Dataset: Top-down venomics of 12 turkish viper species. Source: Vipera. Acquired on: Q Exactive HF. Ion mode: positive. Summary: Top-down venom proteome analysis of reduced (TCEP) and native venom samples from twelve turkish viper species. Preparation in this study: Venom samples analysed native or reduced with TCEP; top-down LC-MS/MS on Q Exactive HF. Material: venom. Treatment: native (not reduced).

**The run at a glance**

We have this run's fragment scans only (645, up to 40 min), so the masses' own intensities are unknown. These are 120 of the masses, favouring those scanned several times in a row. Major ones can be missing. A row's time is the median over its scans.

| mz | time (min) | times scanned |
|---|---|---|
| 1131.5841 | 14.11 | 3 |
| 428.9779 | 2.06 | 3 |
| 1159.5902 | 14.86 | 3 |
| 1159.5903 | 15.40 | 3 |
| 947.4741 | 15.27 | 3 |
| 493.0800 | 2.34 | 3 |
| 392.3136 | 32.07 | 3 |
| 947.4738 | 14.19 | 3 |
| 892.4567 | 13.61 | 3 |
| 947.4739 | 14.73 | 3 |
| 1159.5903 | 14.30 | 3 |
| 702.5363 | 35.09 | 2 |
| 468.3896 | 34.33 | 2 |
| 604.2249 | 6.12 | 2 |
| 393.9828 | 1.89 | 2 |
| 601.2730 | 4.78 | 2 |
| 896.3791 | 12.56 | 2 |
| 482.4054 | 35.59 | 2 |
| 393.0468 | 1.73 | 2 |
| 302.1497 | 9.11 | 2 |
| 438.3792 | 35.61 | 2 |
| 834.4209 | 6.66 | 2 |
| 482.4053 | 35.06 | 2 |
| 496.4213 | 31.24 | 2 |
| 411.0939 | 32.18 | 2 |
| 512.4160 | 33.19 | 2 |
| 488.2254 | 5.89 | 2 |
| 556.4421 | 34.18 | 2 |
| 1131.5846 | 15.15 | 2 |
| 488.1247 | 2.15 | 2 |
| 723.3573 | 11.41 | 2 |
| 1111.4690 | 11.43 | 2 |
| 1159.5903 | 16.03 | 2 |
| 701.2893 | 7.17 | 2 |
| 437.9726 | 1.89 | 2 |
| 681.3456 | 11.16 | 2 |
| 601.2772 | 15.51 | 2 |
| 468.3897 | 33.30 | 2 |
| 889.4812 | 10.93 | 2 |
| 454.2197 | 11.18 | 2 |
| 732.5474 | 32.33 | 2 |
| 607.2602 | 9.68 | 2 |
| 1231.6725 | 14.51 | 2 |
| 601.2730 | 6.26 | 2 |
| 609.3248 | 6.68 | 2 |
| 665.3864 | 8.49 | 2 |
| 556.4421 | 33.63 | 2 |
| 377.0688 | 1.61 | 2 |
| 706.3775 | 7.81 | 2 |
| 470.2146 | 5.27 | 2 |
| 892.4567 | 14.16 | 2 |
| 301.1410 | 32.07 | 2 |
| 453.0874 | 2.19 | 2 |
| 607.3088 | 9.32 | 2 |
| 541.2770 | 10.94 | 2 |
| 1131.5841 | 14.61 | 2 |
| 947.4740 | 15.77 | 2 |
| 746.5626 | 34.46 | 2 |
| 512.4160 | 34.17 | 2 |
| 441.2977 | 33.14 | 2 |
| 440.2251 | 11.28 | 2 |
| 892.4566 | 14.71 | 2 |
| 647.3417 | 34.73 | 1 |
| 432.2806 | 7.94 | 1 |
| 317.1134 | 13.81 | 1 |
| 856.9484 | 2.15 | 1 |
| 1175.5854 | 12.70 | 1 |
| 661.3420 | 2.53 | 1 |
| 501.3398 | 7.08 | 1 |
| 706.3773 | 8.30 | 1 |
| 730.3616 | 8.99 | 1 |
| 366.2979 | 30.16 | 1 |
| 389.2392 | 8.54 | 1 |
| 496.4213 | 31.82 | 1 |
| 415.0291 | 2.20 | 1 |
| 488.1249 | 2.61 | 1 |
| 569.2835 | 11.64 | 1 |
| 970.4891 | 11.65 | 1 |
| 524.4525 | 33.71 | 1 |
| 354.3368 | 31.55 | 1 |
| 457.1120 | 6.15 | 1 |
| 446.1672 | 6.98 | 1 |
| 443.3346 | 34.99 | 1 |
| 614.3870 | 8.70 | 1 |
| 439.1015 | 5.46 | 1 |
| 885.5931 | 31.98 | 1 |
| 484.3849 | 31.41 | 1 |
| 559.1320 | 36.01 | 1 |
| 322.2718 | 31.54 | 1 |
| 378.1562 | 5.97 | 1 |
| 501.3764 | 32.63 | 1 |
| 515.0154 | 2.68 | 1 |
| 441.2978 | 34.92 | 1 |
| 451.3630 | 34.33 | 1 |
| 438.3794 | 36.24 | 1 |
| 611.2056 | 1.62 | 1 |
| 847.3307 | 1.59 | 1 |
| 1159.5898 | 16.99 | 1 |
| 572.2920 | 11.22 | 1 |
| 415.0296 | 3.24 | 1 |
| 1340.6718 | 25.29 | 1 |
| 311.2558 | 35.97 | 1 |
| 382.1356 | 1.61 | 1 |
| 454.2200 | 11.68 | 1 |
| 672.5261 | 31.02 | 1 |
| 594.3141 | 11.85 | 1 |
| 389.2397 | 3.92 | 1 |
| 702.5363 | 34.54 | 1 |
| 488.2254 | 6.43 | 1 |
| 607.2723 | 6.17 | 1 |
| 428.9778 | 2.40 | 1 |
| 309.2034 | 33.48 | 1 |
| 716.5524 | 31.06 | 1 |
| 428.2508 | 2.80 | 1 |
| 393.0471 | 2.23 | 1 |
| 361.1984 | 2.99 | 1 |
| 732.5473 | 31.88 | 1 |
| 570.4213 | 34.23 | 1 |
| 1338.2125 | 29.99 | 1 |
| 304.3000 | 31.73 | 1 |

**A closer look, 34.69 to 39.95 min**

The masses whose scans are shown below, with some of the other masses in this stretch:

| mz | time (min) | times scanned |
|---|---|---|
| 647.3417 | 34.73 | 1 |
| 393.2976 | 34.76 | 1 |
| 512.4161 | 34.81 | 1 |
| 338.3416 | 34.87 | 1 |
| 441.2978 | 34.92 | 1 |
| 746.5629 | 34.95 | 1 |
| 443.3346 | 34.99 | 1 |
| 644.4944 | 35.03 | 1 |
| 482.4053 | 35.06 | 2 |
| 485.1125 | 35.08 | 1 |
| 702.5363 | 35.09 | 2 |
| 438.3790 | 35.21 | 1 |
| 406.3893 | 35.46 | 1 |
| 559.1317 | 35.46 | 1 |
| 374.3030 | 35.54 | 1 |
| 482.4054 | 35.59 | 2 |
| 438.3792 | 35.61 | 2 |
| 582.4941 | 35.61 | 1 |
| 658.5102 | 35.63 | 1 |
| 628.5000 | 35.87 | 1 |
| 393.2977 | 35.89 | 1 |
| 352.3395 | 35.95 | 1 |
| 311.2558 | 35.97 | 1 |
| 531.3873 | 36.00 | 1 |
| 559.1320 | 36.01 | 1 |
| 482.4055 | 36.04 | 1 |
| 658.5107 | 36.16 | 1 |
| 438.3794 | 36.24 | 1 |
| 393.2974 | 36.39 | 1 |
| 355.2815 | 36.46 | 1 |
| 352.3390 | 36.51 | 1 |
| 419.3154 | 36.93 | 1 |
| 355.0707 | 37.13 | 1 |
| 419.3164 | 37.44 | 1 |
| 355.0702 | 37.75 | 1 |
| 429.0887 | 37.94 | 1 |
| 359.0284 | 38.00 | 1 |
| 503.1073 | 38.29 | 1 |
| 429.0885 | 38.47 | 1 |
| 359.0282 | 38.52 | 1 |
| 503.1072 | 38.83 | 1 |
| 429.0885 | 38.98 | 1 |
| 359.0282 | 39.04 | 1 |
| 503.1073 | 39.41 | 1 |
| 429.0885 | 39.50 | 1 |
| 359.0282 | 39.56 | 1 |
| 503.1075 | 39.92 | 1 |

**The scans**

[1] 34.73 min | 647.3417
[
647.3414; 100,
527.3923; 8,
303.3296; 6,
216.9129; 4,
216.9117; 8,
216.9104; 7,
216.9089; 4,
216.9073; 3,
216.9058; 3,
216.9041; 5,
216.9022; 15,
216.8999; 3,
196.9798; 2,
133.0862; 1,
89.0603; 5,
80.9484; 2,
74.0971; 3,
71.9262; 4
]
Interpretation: Fragments with one fitting formula: 133.0862 C6H13O3+, 89.0603 C4H9O2+. Often a marker: 89.0603 (polyethylene glycol unit); isomers are possible.

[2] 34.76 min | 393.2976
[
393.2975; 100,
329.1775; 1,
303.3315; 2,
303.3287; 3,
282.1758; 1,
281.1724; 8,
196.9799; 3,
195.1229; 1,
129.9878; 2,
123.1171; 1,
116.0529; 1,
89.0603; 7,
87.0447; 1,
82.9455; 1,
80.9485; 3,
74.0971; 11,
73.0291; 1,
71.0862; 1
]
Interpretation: Ion C22H42NaO4+, likely [M+Na]+ of C22H42O4; structure open.

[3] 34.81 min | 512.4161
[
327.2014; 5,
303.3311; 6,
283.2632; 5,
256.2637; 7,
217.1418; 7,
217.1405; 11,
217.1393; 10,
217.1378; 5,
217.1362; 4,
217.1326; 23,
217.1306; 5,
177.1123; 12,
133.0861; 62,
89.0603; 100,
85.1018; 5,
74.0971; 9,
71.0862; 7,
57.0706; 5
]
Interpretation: Tentatively Dodecylheptaglycol, CCCCCCCCCCCCOCCOCCOCCOCCOCCOCCOCCO or a related isomer (C26H54O8, [M+NH4]+). Confidence 0.59. Class: Organooxygen compounds.
Peaks: 57.0706 C4H9+; 71.0862 C5H11+; 85.1018 C6H13+; 89.0603 C4H9O2+; 133.0861 C6H13O3+; 177.1123 C8H17O4+; 256.2637 C16H34NO+; 327.2014 C14H31O8+

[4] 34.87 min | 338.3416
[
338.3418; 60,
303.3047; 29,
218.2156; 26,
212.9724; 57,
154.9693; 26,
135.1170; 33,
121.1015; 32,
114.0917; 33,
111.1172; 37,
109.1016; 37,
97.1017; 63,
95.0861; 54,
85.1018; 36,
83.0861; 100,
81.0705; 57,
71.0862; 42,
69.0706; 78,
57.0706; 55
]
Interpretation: A weak lead: FA 22:1 amide, C22H43NO, [M+H]+. Confidence 0.56.
Peaks: 57.0706 C4H9+; 69.0706 C5H9+; 71.0862 C5H11+; 81.0705 C6H9+; 83.0861 C6H11+; 85.1018 C6H13+; 95.0861 C7H11+; 97.1017 C7H13+; 109.1016 C8H13+; 111.1172 C8H15+; 114.0917 C6H12NO+; 121.1015 C9H13+; 135.1170 C10H15+; 303.3047 C22H39+; 338.3418 precursor

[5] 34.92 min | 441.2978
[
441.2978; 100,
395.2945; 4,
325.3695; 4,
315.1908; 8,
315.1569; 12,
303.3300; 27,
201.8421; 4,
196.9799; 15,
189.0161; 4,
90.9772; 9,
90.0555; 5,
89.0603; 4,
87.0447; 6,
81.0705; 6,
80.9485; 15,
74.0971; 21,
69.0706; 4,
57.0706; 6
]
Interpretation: Ion formula probably C26H42NaO4+. This spectrum alone may not be enough to confirm it.

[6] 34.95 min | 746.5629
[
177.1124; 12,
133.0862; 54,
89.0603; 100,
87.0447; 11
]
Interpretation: Ion C37H80NO13+, likely [M+NH4]+ of C37H76O13; structure open. Confidence 0.89. Class: Organooxygen compounds.
Ranked candidates for C37H76O13 [M+NH4]+: CCCCCCCCCCCCCOCCOCCOCCOCCOCCOCCOCCOCCOCCOCCOCCOCCO (0.46); CC(C)CCCCCCCCCCOCCOCCOCCOCCOCCOCCOCCOCCOCCOCCOCCOCCO (0.04); none of these (0.50)
Peaks: 87.0447 C4H7O2+; 89.0603 C4H9O2+; 133.0862 C6H13O3+; 177.1124 C8H17O4+

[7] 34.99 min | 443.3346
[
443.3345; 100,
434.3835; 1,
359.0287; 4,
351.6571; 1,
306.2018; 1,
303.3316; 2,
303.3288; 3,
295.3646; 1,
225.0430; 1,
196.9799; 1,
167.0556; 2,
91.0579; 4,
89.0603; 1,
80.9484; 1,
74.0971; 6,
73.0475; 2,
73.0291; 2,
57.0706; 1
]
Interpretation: Ion formula probably C23H48NaO6+. This ion alone may not settle the call.

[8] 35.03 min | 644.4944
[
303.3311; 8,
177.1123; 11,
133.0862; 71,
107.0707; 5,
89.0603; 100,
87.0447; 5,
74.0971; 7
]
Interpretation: Tentatively CCCCCCCCCCCCOCCOCCOCCOCCOCCOCCOCCOCCOCCOCCO or a related isomer (C32H66O11, [M+NH4]+). Confidence 0.51. Class: Organooxygen compounds.
Ranked candidates for C32H66O11 [M+NH4]+: CCCCCCCCCCCCOCCOCCOCCOCCOCCOCCOCCOCCOCCOCCO (0.37); none of these (0.63)
Peaks: 87.0447 C4H7O2+; 89.0603 C4H9O2+; 107.0707 C4H11O3+; 133.0862 C6H13O3+; 177.1123 C8H17O4+

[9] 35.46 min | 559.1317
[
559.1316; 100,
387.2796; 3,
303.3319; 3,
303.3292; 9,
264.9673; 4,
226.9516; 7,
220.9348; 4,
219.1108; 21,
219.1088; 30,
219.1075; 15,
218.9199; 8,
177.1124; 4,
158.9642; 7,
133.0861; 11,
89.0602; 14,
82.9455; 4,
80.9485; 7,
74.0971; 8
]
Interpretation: Fragments with one fitting formula: 133.0861 C6H13O3+, 89.0602 C4H9O2+. Often a marker: 133.0861 (polyethylene glycol unit), 89.0602 (polyethylene glycol unit); isomers are possible.

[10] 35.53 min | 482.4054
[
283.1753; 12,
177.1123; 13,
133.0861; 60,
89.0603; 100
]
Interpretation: Ion C25H56NO7+, likely [M+NH4]+ of C25H52O7; structure open. Confidence 0.89. Class: Organooxygen compounds.
Ranked candidates for C25H52O7 [M+NH4]+: CCCCCCCCCCCCCOCCOCCOCCOCCOCCOCCO (0.27); CCCCCCCCCCCC(C)OCCOCCOCCOCCOCCOCCO (in silico) (0.08); none of these (0.65)
Peaks: 283.1753 C12H27O7+

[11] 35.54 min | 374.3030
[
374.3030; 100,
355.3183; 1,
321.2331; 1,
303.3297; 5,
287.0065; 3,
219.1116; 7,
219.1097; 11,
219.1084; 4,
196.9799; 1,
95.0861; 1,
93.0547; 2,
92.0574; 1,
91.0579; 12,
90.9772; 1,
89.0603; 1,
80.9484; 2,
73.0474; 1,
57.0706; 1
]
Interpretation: Fragments with one fitting formula: 95.0861 C7H11+, 93.0547 C3H9O3+, 89.0603 C4H9O2+.

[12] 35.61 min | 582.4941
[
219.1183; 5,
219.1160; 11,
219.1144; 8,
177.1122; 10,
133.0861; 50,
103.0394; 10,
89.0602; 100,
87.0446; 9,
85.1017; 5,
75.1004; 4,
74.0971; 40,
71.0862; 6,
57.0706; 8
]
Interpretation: Ion formula probably C31H68NO8+. Confidence 0.77.
Peaks: 57.0706 C4H9+; 71.0862 C5H11+; 85.1017 C6H13+; 87.0446 C4H7O2+; 103.0394 C4H7O3+

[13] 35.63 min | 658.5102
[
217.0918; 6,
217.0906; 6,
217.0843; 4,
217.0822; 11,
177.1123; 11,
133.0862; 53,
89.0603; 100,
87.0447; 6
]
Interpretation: Ion C33H72NO11+, likely [M+NH4]+ of C33H68O11; structure open. Confidence 0.76. Class: Organooxygen compounds.
Ranked candidates for C33H68O11 [M+NH4]+: C13-Alcohol-10-ethoxylate, CCCCCCCCCCCCCOCCOCCOCCOCCOCCOCCOCCOCCOCCOCCO (0.23); CCCCCCCCCCCC(C)OCCOCCOCCOCCOCCOCCOCCOCCOCCOCCO (0.20); CC(C)CCCCCCCCCCOCCOCCOCCOCCOCCOCCOCCOCCOCCOCCO (0.05); none of these (0.52)
Peaks: 87.0447 C4H7O2+; 89.0603 C4H9O2+; 133.0862 C6H13O3+; 177.1123 C8H17O4+

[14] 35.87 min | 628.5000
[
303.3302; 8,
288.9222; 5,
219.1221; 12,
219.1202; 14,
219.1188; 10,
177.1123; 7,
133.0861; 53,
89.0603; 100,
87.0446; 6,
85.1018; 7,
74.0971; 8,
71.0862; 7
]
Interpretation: Tentatively CCCCCCCCCCCCCCOCCOCCOCCOCCOCCOCCOCCOCCOCCO or a related isomer (C32H66O10, [M+NH4]+). Confidence 0.51. Class: Organooxygen compounds.
Ranked candidates for C32H66O10 [M+NH4]+: CCCCCCCCCCCCCCOCCOCCOCCOCCOCCOCCOCCOCCOCCO (0.31); none of these (0.69)
Peaks: 71.0862 C5H11+; 85.1018 C6H13+; 87.0446 C4H7O2+; 89.0603 C4H9O2+; 133.0861 C6H13O3+; 177.1123 C8H17O4+; 219.1221 C10H19O5+

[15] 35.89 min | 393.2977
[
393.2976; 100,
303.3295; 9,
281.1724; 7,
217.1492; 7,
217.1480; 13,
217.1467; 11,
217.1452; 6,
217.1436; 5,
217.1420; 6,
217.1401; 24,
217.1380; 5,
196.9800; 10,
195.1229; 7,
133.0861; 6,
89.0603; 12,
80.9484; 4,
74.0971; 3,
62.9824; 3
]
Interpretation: Composition C22H42NaO4+; not identified further. A better scan would help confirm this.

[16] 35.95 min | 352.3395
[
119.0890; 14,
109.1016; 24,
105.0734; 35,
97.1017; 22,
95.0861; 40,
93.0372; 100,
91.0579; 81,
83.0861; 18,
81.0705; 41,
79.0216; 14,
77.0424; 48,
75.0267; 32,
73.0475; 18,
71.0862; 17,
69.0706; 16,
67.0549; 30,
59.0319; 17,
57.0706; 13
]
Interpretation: Fragments with one fitting formula: 109.1016 C8H13+, 97.1017 C7H13+, 95.0861 C7H11+, 83.0861 C6H11+, 81.0705 C6H9+.

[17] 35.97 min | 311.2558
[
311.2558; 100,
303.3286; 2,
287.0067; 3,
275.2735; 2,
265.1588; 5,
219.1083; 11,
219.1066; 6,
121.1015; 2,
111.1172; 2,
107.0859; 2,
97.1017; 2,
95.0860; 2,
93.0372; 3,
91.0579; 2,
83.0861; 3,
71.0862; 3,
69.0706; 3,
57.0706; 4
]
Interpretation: Fragments with one fitting formula: 111.1172 C8H15+, 107.0859 C8H11+, 97.1017 C7H13+, 95.0860 C7H11+, 83.0861 C6H11+.

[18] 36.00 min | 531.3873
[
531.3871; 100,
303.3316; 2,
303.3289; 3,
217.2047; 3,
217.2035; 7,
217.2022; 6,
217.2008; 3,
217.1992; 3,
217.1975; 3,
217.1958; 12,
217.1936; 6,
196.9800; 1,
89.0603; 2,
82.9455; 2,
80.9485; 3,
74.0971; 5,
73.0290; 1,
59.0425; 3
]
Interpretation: Composition C27H56NaO8+; not identified further. This ion alone may not settle the call.

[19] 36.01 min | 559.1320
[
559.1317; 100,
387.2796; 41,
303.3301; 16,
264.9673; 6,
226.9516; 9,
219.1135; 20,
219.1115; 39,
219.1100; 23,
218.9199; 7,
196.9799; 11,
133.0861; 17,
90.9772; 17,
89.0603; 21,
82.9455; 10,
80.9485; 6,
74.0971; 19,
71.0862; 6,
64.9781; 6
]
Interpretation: Fragments with one fitting formula: 133.0861 C6H13O3+, 89.0603 C4H9O2+. Often a marker: 133.0861 (polyethylene glycol unit), 89.0603 (polyethylene glycol unit); isomers are possible.

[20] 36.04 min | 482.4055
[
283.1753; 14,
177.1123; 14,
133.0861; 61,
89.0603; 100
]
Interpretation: Ion C25H56NO7+, likely [M+NH4]+ of C25H52O7; structure open. Confidence 0.88. Class: Organooxygen compounds.
Ranked candidates for C25H52O7 [M+NH4]+: CCCCCCCCCCCCCOCCOCCOCCOCCOCCOCCO (0.27); CCCCCCCCCCCC(C)OCCOCCOCCOCCOCCOCCO (in silico) (0.08); none of these (0.65)
Peaks: 283.1753 C12H27O7+

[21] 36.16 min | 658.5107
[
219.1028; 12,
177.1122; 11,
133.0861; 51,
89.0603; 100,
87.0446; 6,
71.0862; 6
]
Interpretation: Ion C33H72NO11+, likely [M+NH4]+ of C33H68O11; structure open. Confidence 0.76. Class: Organooxygen compounds.
Ranked candidates for C33H68O11 [M+NH4]+: C13-Alcohol-10-ethoxylate, CCCCCCCCCCCCCOCCOCCOCCOCCOCCOCCOCCOCCOCCOCCO (0.23); CCCCCCCCCCCC(C)OCCOCCOCCOCCOCCOCCOCCOCCOCCOCCO (0.20); CC(C)CCCCCCCCCCOCCOCCOCCOCCOCCOCCOCCOCCOCCOCCO (0.05); none of these (0.52)
Peaks: 71.0862 C5H11+; 87.0446 C4H7O2+; 89.0603 C4H9O2+; 133.0861 C6H13O3+; 177.1122 C8H17O4+; 219.1028 C13H15O3+

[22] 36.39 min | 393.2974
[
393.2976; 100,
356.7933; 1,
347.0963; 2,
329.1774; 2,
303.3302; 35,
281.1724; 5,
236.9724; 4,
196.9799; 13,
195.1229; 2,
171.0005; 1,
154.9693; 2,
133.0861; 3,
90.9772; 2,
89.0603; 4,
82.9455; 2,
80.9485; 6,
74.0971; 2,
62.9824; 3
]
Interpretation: Ion formula probably C22H42NaO4+. This spectrum alone may not be enough to confirm it.

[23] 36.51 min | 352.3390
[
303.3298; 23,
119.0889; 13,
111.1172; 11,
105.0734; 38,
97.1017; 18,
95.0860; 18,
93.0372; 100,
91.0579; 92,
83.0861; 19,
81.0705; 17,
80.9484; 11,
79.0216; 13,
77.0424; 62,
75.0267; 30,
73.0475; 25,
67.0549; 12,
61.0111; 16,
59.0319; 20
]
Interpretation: Fragments with one fitting formula: 111.1172 C8H15+, 97.1017 C7H13+, 95.0860 C7H11+, 83.0861 C6H11+, 81.0705 C6H9+.

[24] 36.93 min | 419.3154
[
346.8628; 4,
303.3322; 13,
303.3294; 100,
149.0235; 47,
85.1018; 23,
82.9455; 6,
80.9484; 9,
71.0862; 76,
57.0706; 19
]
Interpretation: Ion C26H43O4+, likely [M+H]+ of C26H42O4; structure open. Confidence 0.95. Class: Benzene and substituted derivatives.
Ranked candidates for C26H42O4 [M+H]+: Diisononyl phthalate, CC(C)CCCCCCOC(=O)c1ccccc1C(=O)OCCCCCCC(C)C (0.25); Maxacalcitol, C=C1C(=CC=C2CCCC3(C)C2CCC3C(C)OCCC(C)(C)O)CC(O)CC1O (0.18); Bis(3,5,5-trimethylhexyl) phthalate, CC(CCOC(=O)c1ccccc1C(=O)OCCC(C)CC(C)(C)C)CC(C)(C)C (0.07); CC(C)CCCCCCCOC(=O)c1ccccc1C(=O)OCCCCCC(C)C (0.05); bis(3,3,5-trimethylhexyl) benzene-1,2-dicarboxylate, CC(C)CC(C)(C)CCOC(=O)c1ccccc1C(=O)OCCC(C)(C)CC(C)C (0.03); none of these (0.42)
Peaks: 57.0706 C4H9+; 71.0862 C5H11+; 85.1018 C6H13+; 149.0235 C8H5O3+

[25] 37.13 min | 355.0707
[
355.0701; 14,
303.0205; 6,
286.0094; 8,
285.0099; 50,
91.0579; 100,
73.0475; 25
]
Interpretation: Likely siloxane background ion. Confidence 0.95.

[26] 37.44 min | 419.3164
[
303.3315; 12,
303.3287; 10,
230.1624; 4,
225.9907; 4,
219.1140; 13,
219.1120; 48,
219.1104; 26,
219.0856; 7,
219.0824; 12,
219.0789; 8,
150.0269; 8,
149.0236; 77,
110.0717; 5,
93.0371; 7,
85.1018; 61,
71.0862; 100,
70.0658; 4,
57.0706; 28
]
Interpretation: Ion C26H43O4+, likely [M+H]+ of C26H42O4; structure open. Confidence 0.90. Class: Benzene and substituted derivatives. A better scan would help confirm this.
Ranked candidates for C26H42O4 [M+H]+: Maxacalcitol, C=C1C(=CC=C2CCCC3(C)C2CCC3C(C)OCCC(C)(C)O)CC(O)CC1O (0.31); Diisononyl phthalate, CC(C)CCCCCCOC(=O)c1ccccc1C(=O)OCCCCCCC(C)C (0.10); Octyl decyl phthalate, CCCCCCCCCCOC(=O)c1ccccc1C(=O)OCCCCCCCC (0.07); Dinonyl phthalate, CCCCCCCCCOC(=O)c1ccccc1C(=O)OCCCCCCCCC (0.03); bis(4,5,5-trimethylhexyl) benzene-1,2-dicarboxylate, CC(CCCOC(=O)c1ccccc1C(=O)OCCCC(C)C(C)(C)C)C(C)(C)C (0.03); none of these (0.46)
Peaks: 57.0706 C4H9+; 71.0862 C5H11+; 85.1018 C6H13+; 149.0236 C8H5O3+

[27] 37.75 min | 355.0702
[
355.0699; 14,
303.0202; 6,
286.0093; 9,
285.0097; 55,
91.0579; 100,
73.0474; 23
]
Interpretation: Likely siloxane background ion. Confidence 0.95.

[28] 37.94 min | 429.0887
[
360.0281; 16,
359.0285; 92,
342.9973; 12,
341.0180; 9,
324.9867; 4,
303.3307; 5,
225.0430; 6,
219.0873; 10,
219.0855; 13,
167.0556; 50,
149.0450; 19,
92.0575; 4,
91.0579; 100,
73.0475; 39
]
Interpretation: Likely siloxane background ion. Confidence 0.95.

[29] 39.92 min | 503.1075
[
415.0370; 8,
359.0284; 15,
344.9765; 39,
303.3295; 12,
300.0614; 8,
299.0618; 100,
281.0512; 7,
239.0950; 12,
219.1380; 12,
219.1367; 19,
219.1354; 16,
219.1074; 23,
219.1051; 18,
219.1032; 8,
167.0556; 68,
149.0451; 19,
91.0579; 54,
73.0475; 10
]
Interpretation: Likely siloxane background ion. Confidence 0.95.

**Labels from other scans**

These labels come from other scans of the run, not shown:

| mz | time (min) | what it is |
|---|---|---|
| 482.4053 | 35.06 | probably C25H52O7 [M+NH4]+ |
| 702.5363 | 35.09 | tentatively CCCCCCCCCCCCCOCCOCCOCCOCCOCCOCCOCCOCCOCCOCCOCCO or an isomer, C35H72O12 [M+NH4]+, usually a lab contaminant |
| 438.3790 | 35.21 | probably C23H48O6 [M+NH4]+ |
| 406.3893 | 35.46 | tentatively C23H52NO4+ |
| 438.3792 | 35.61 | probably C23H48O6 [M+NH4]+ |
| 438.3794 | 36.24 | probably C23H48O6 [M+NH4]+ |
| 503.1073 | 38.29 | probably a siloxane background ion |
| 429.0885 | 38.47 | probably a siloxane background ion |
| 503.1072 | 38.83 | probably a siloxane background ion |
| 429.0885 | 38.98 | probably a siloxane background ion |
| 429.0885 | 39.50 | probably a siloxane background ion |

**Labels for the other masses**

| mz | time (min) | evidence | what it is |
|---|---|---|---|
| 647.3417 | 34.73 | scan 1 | unassigned |
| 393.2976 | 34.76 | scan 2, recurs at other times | probably C22H42O4 [M+Na]+ (perhaps background, or a peak's tail) |
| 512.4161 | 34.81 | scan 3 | tentatively Dodecylheptaglycol or an isomer, C26H54O8 [M+NH4]+, usually a lab contaminant |
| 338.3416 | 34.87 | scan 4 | tentatively FA 22:1 amide, C22H43NO [M+H]+, usually a lab contaminant |
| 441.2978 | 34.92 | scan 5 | tentatively C26H42NaO4+ |
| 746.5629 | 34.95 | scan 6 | probably C37H76O13 [M+NH4]+ |
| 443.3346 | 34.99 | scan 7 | tentatively C23H48NaO6+ |
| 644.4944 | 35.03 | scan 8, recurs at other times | tentatively CCCCCCCCCCCCOCCOCCOCCOCCOCCOCCOCCOCCOCCOCCO or an isomer, C32H66O11 [M+NH4]+, usually a lab contaminant (perhaps background, or a peak's tail) |
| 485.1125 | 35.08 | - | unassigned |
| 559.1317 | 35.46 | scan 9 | unassigned |
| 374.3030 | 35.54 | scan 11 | unassigned |
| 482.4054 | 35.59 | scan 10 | probably C25H52O7 [M+NH4]+ |
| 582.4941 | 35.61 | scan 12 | tentatively C31H68NO8+ |
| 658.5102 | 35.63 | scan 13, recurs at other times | probably C33H68O11 [M+NH4]+ (perhaps background, or a peak's tail) |
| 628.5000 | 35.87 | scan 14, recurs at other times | tentatively CCCCCCCCCCCCCCOCCOCCOCCOCCOCCOCCOCCOCCOCCO or an isomer, C32H66O10 [M+NH4]+, usually a lab contaminant (perhaps background, or a peak's tail) |
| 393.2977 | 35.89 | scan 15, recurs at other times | probably C22H42NaO4+ (perhaps background, or a peak's tail) |
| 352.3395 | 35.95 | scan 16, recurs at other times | unassigned (perhaps background, or a peak's tail) |
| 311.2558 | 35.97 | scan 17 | unassigned |
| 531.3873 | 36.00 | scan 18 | probably C27H56NaO8+ |
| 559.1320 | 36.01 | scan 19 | unassigned |
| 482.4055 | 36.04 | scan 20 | probably C25H52O7 [M+NH4]+ |
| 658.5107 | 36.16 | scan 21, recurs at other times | probably C33H68O11 [M+NH4]+ (perhaps background, or a peak's tail) |
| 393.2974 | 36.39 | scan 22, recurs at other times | tentatively C22H42NaO4+ (perhaps background, or a peak's tail) |
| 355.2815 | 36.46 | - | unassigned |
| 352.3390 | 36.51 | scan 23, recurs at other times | unassigned (perhaps background, or a peak's tail) |
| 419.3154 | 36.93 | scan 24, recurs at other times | probably C26H42O4 [M+H]+ (perhaps background, or a peak's tail) |
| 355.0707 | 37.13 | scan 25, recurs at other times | probably a siloxane background ion (perhaps background, or a peak's tail) |
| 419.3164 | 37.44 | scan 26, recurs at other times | probably C26H42O4 [M+H]+ (perhaps background, or a peak's tail) |
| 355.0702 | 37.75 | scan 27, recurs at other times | probably a siloxane background ion (perhaps background, or a peak's tail) |
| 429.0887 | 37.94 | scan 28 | probably a siloxane background ion |
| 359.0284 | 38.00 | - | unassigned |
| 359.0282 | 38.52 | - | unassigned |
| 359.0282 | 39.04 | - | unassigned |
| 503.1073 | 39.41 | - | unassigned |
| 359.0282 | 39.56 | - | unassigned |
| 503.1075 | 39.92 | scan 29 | probably a siloxane background ion |